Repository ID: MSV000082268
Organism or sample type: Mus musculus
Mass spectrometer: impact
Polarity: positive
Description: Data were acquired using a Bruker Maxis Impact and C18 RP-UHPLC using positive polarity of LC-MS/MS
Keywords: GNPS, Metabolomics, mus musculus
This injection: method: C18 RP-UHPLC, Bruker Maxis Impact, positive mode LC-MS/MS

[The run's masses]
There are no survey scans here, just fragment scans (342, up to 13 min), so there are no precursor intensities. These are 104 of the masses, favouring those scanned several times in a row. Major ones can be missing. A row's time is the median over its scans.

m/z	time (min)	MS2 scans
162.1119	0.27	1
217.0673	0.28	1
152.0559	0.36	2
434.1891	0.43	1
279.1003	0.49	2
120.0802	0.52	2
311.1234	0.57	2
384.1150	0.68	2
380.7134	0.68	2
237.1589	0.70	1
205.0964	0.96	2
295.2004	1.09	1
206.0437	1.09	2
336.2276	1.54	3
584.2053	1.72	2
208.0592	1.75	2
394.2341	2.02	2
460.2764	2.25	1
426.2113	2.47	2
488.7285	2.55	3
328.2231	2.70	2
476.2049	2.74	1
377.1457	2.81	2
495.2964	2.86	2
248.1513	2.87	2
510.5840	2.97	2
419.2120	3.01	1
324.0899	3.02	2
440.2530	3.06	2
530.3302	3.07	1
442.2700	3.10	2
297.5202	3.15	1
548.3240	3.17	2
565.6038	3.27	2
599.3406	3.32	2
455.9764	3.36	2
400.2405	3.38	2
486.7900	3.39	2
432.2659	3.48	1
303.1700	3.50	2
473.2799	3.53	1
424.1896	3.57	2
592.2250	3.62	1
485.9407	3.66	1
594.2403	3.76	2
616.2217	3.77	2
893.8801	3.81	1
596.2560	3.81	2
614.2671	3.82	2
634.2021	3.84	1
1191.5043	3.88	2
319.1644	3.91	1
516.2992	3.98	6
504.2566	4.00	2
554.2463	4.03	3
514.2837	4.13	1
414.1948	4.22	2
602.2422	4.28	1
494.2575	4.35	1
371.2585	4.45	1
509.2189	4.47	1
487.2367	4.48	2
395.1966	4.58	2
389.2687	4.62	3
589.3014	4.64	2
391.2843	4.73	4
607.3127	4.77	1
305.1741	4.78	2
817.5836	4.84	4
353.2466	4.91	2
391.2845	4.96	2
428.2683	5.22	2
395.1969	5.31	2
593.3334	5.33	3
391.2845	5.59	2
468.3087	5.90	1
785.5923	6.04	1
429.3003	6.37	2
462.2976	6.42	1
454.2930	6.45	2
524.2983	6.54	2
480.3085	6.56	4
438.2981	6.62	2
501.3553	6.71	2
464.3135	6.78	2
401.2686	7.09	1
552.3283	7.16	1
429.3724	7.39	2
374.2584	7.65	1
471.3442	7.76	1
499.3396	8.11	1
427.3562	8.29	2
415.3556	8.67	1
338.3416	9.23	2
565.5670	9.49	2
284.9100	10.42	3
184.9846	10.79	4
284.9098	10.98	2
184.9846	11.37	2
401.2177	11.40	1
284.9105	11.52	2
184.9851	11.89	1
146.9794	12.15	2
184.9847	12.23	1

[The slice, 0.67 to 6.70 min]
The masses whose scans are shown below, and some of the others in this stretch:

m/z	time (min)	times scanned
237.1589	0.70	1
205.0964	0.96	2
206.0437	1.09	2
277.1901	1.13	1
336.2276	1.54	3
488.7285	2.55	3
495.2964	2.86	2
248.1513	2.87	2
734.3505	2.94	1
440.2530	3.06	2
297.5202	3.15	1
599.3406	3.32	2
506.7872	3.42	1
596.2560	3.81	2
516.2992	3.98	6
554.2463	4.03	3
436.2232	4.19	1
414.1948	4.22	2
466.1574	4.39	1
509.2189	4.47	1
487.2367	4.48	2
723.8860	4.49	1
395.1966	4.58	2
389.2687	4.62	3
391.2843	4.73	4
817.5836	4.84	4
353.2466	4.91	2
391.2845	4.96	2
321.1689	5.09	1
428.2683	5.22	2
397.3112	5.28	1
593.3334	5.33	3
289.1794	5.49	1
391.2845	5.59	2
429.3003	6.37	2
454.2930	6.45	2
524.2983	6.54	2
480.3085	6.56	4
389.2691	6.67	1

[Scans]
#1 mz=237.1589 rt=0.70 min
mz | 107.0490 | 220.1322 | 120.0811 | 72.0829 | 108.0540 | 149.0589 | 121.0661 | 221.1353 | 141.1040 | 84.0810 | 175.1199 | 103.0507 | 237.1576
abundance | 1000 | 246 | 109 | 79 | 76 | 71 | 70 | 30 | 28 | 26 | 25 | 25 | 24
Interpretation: Likely N-(4-aminobutyl)-3-(4-hydroxyphenyl)propanimidic acid, NCCCCNC(=O)CCc1ccc(O)cc1 (C13H20N2O2, [M+H]+).
Possible structures for C13H20N2O2 [M+H]+ (probability): N-(4-aminobutyl)-3-(4-hydroxyphenyl)propanimidic acid, NCCCCNC(=O)CCc1ccc(O)cc1, p=0.74 | something else, p=0.26
Peak formulas, by exact mass: m/z 107.0490 C7H7O+ hydroxybenzyl | m/z 120.0811 C8H10N+ | m/z 149.0589 C9H9O2+ | m/z 220.1322 C13H18NO2+ | m/z 237.1576 precursor

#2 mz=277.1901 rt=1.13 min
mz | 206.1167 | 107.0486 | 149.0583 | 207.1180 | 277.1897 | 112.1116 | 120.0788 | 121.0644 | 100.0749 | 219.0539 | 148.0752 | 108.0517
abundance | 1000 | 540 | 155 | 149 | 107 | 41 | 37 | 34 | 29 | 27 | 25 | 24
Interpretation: C16H25N2O2+; most likely C16H24N2O2 as [M+H]+. No structure assigned.
Possible structures for C16H24N2O2 [M+H]+ (probability): O=C(CCc1ccc(O)cc1)NCCCN1CCCC1 (in silico), p=0.21 | something else, p=0.79
Peak formulas, by exact mass: m/z 107.0486 C7H7O+ | m/z 112.1116 C7H14N+ | m/z 149.0583 C9H9O2+ | m/z 206.1167 C12H16NO2+ | m/z 277.1897 precursor

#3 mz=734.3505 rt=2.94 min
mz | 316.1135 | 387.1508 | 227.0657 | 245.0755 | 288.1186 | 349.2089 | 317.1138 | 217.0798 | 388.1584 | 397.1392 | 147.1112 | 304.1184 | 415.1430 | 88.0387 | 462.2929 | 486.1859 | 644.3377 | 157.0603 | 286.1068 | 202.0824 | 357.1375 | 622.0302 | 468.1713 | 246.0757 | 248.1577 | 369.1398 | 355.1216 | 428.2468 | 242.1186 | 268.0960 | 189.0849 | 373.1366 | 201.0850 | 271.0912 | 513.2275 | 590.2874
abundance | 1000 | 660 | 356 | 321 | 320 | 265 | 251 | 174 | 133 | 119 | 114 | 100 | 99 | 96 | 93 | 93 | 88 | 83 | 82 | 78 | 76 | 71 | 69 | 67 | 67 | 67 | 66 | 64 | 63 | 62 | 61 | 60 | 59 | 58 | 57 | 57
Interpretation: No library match. Formula: undetermined. Small ions: 157.0603 C6H9N2O3+, 88.0387 C3H6NO2+.

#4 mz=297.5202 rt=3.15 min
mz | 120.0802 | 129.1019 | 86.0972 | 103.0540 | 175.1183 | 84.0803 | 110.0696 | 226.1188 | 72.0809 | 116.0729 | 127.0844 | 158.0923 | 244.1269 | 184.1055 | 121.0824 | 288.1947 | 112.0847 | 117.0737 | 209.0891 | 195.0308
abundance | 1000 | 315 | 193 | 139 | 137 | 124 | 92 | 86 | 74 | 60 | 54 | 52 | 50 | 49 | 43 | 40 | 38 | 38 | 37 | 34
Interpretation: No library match. Formula: undetermined. Small ions: 84.0803 C5H10N+, 72.0809 C4H10N+.

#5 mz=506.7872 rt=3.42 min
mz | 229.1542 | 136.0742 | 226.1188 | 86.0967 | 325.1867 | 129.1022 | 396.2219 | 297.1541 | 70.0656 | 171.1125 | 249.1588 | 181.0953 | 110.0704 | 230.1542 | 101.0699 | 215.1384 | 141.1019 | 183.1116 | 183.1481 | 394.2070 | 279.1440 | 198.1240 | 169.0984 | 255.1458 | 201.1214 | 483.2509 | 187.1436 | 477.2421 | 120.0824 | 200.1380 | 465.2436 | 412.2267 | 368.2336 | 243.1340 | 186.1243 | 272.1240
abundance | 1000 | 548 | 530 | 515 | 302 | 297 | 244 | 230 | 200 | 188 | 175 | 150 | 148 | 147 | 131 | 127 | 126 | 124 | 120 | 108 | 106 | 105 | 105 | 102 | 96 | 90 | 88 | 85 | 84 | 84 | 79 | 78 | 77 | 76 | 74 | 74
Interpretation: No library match. Formula: undetermined. Small ions: 141.1019 C7H13N2O+, 129.1022 C6H13N2O+, 110.0704 C5H8N3+, 101.0699 C4H9N2O+, 86.0967 C5H12N+, 70.0656 C4H8N+. Commonly read as 86.0967 (leucine or isoleucine immonium), 70.0656 (proline immonium), though other structures fit.

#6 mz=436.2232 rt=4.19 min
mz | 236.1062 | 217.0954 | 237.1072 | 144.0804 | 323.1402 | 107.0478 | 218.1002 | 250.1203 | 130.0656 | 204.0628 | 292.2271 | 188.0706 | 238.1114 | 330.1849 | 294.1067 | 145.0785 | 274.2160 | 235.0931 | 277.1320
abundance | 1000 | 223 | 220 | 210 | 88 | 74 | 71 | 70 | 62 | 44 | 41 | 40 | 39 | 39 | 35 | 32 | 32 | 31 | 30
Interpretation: Tentative composition C25H30N3O4+.
Peak formulas, by exact mass: m/z 107.0478 C7H7O+ | m/z 144.0804 C10H10N+ | m/z 188.0706 C11H10NO2+ | m/z 217.0954 C12H13N2O2+ | m/z 236.1062 C16H14NO+ | m/z 250.1203 C17H16NO+

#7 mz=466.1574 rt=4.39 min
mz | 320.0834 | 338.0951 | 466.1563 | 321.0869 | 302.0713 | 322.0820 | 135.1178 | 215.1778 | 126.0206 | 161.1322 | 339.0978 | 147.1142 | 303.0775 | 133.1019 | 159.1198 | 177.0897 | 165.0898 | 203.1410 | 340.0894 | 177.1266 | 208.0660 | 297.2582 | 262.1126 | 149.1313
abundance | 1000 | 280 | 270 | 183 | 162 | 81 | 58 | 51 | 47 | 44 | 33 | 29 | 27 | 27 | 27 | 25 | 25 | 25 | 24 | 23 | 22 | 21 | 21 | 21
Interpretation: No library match. Formula candidates: C22H23F3N3O5+, score 0.09.

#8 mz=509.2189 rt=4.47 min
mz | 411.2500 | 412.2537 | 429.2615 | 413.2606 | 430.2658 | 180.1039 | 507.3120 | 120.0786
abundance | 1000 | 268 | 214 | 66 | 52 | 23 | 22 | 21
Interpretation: Tentative composition C24H38NaO8S+. This ion alone may not settle the call.
Peak formulas, by exact mass: m/z 411.2500 C24H36NaO4+

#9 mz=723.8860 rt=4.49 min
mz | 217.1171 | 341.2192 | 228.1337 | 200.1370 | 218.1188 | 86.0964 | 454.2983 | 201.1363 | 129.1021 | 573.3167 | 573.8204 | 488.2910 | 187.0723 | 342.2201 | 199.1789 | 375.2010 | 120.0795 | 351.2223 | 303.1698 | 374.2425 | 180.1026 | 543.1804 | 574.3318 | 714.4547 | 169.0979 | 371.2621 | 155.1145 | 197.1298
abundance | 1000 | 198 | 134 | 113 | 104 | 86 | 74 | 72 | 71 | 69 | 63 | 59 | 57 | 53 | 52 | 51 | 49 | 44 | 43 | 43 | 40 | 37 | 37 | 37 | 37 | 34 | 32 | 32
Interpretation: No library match. Formula: undetermined. Small ions: 129.1021 C6H13N2O+, 86.0964 C5H12N+.

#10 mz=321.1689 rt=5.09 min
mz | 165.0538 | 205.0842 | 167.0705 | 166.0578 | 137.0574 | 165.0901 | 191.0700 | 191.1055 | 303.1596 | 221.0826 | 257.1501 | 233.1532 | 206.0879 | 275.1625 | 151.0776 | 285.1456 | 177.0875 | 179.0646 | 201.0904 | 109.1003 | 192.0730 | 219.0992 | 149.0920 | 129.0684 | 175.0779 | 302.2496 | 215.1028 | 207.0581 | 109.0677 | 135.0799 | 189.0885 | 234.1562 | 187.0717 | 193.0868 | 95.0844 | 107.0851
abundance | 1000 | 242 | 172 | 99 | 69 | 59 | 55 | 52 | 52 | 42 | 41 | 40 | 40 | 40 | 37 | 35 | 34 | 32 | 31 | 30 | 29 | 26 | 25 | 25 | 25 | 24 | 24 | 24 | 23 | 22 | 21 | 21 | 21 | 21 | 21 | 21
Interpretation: Tentative composition C18H25O5+.
Peak formulas, by exact mass: m/z 165.0538 C9H9O3+ | m/z 165.0901 C10H13O2+ | m/z 191.0700 C11H11O3+ | m/z 191.1055 C12H15O2+ | m/z 205.0842 C12H13O3+ | m/z 233.1532 C15H21O2+

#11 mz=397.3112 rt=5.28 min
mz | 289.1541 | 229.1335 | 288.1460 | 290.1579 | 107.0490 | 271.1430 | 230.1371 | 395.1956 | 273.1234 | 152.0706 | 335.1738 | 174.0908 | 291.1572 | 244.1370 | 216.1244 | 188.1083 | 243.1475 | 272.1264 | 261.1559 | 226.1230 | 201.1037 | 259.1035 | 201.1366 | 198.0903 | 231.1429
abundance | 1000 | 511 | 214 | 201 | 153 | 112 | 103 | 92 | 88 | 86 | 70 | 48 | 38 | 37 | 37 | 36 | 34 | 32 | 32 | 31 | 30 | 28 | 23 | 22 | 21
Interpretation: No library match. Formula: undetermined. Small ions: 152.0706 C8H10NO2+, 107.0490 C7H7O+.

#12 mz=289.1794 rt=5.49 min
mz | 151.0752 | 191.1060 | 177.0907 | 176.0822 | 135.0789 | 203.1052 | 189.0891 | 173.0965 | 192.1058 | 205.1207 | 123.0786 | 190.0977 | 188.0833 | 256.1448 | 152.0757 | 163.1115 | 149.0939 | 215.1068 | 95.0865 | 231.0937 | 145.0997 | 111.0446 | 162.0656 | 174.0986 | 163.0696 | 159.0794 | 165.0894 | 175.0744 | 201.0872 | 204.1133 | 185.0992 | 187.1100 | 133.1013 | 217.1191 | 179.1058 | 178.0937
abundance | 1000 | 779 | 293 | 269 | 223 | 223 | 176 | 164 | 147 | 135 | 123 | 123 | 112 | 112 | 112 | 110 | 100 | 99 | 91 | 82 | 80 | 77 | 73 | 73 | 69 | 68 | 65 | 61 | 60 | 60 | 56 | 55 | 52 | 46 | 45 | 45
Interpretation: C18H25O3+; most likely C18H24O3 as [M+H]+. No structure assigned.
Peak formulas, by exact mass: m/z 133.1013 C10H13+ | m/z 135.0789 C9H11O+ | m/z 145.0997 C11H13+ | m/z 151.0752 C9H11O2+ | m/z 159.0794 C11H11O+ | m/z 163.1115 C11H15O+ | m/z 165.0894 C10H13O2+ | m/z 175.0744 C11H11O2+ | m/z 176.0822 C11H12O2+• | m/z 177.0907 C11H13O2+ | m/z 179.1058 C11H15O2+ | m/z 187.1100 C13H15O+ | m/z 188.0833 C12H12O2+• | m/z 190.0977 C12H14O2+• | m/z 191.1060 C12H15O2+ | m/z 203.1052 C13H15O2+ | m/z 205.1207 C13H17O2+ | m/z 215.1068 C14H15O2+ | m/z 256.1448 C17H20O2+•

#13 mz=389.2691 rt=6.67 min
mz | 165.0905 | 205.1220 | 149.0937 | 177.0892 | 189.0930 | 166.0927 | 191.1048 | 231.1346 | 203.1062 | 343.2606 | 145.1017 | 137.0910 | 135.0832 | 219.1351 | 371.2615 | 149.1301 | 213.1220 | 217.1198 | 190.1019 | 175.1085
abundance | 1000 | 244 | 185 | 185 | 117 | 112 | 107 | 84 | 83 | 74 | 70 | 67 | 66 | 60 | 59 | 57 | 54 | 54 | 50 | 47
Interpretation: Tentative composition C24H37O4+. This spectrum alone may not be enough to confirm it.
Possible structures for C24H36O4 [M+H]+ (probability): CC(=CCCC(C)CCCC1(C)CCc2c(C)c(O)c(C)c(C)c2O1)C(=O)O (in silico), p=0.11 | something else, p=0.89
Peak formulas, by exact mass: m/z 165.0905 C10H13O2+ | m/z 203.1062 C13H15O2+ | m/z 205.1220 C13H17O2+ | m/z 343.2606 C23H35O2+

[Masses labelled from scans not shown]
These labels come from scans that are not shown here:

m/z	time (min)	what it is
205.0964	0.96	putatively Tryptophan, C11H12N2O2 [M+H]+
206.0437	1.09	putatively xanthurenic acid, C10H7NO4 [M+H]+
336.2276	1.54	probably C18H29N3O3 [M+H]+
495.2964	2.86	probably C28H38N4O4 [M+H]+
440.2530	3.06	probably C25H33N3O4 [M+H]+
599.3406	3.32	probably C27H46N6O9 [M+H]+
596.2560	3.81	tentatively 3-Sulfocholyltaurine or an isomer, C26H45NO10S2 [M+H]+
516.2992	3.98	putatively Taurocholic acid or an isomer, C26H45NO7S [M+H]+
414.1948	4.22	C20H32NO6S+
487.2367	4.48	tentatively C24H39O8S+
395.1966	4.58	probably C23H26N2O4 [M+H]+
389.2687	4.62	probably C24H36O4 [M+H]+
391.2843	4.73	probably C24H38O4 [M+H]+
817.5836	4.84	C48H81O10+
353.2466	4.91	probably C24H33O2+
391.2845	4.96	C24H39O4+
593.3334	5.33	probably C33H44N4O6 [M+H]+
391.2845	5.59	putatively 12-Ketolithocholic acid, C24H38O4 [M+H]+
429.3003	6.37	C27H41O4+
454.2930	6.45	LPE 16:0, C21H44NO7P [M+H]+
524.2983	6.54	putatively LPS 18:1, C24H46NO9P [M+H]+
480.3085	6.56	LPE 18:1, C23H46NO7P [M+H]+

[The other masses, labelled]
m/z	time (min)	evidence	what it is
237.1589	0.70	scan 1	likely N-(4-aminobutyl)-3-(4-hydroxyphenyl)propanimidic acid, C13H20N2O2 [M+H]+
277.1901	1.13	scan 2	probably C16H24N2O2 [M+H]+
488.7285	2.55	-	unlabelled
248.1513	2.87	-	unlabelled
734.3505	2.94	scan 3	unlabelled
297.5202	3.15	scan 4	unlabelled
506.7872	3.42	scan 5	unlabelled
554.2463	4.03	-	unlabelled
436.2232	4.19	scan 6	tentatively C25H30N3O4+
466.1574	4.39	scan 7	unlabelled
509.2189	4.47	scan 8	tentatively C24H38NaO8S+
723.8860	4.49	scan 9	unlabelled
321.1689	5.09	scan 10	tentatively C18H25O5+
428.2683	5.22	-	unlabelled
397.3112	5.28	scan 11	unlabelled
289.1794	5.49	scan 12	probably C18H24O3 [M+H]+
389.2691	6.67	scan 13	tentatively C24H37O4+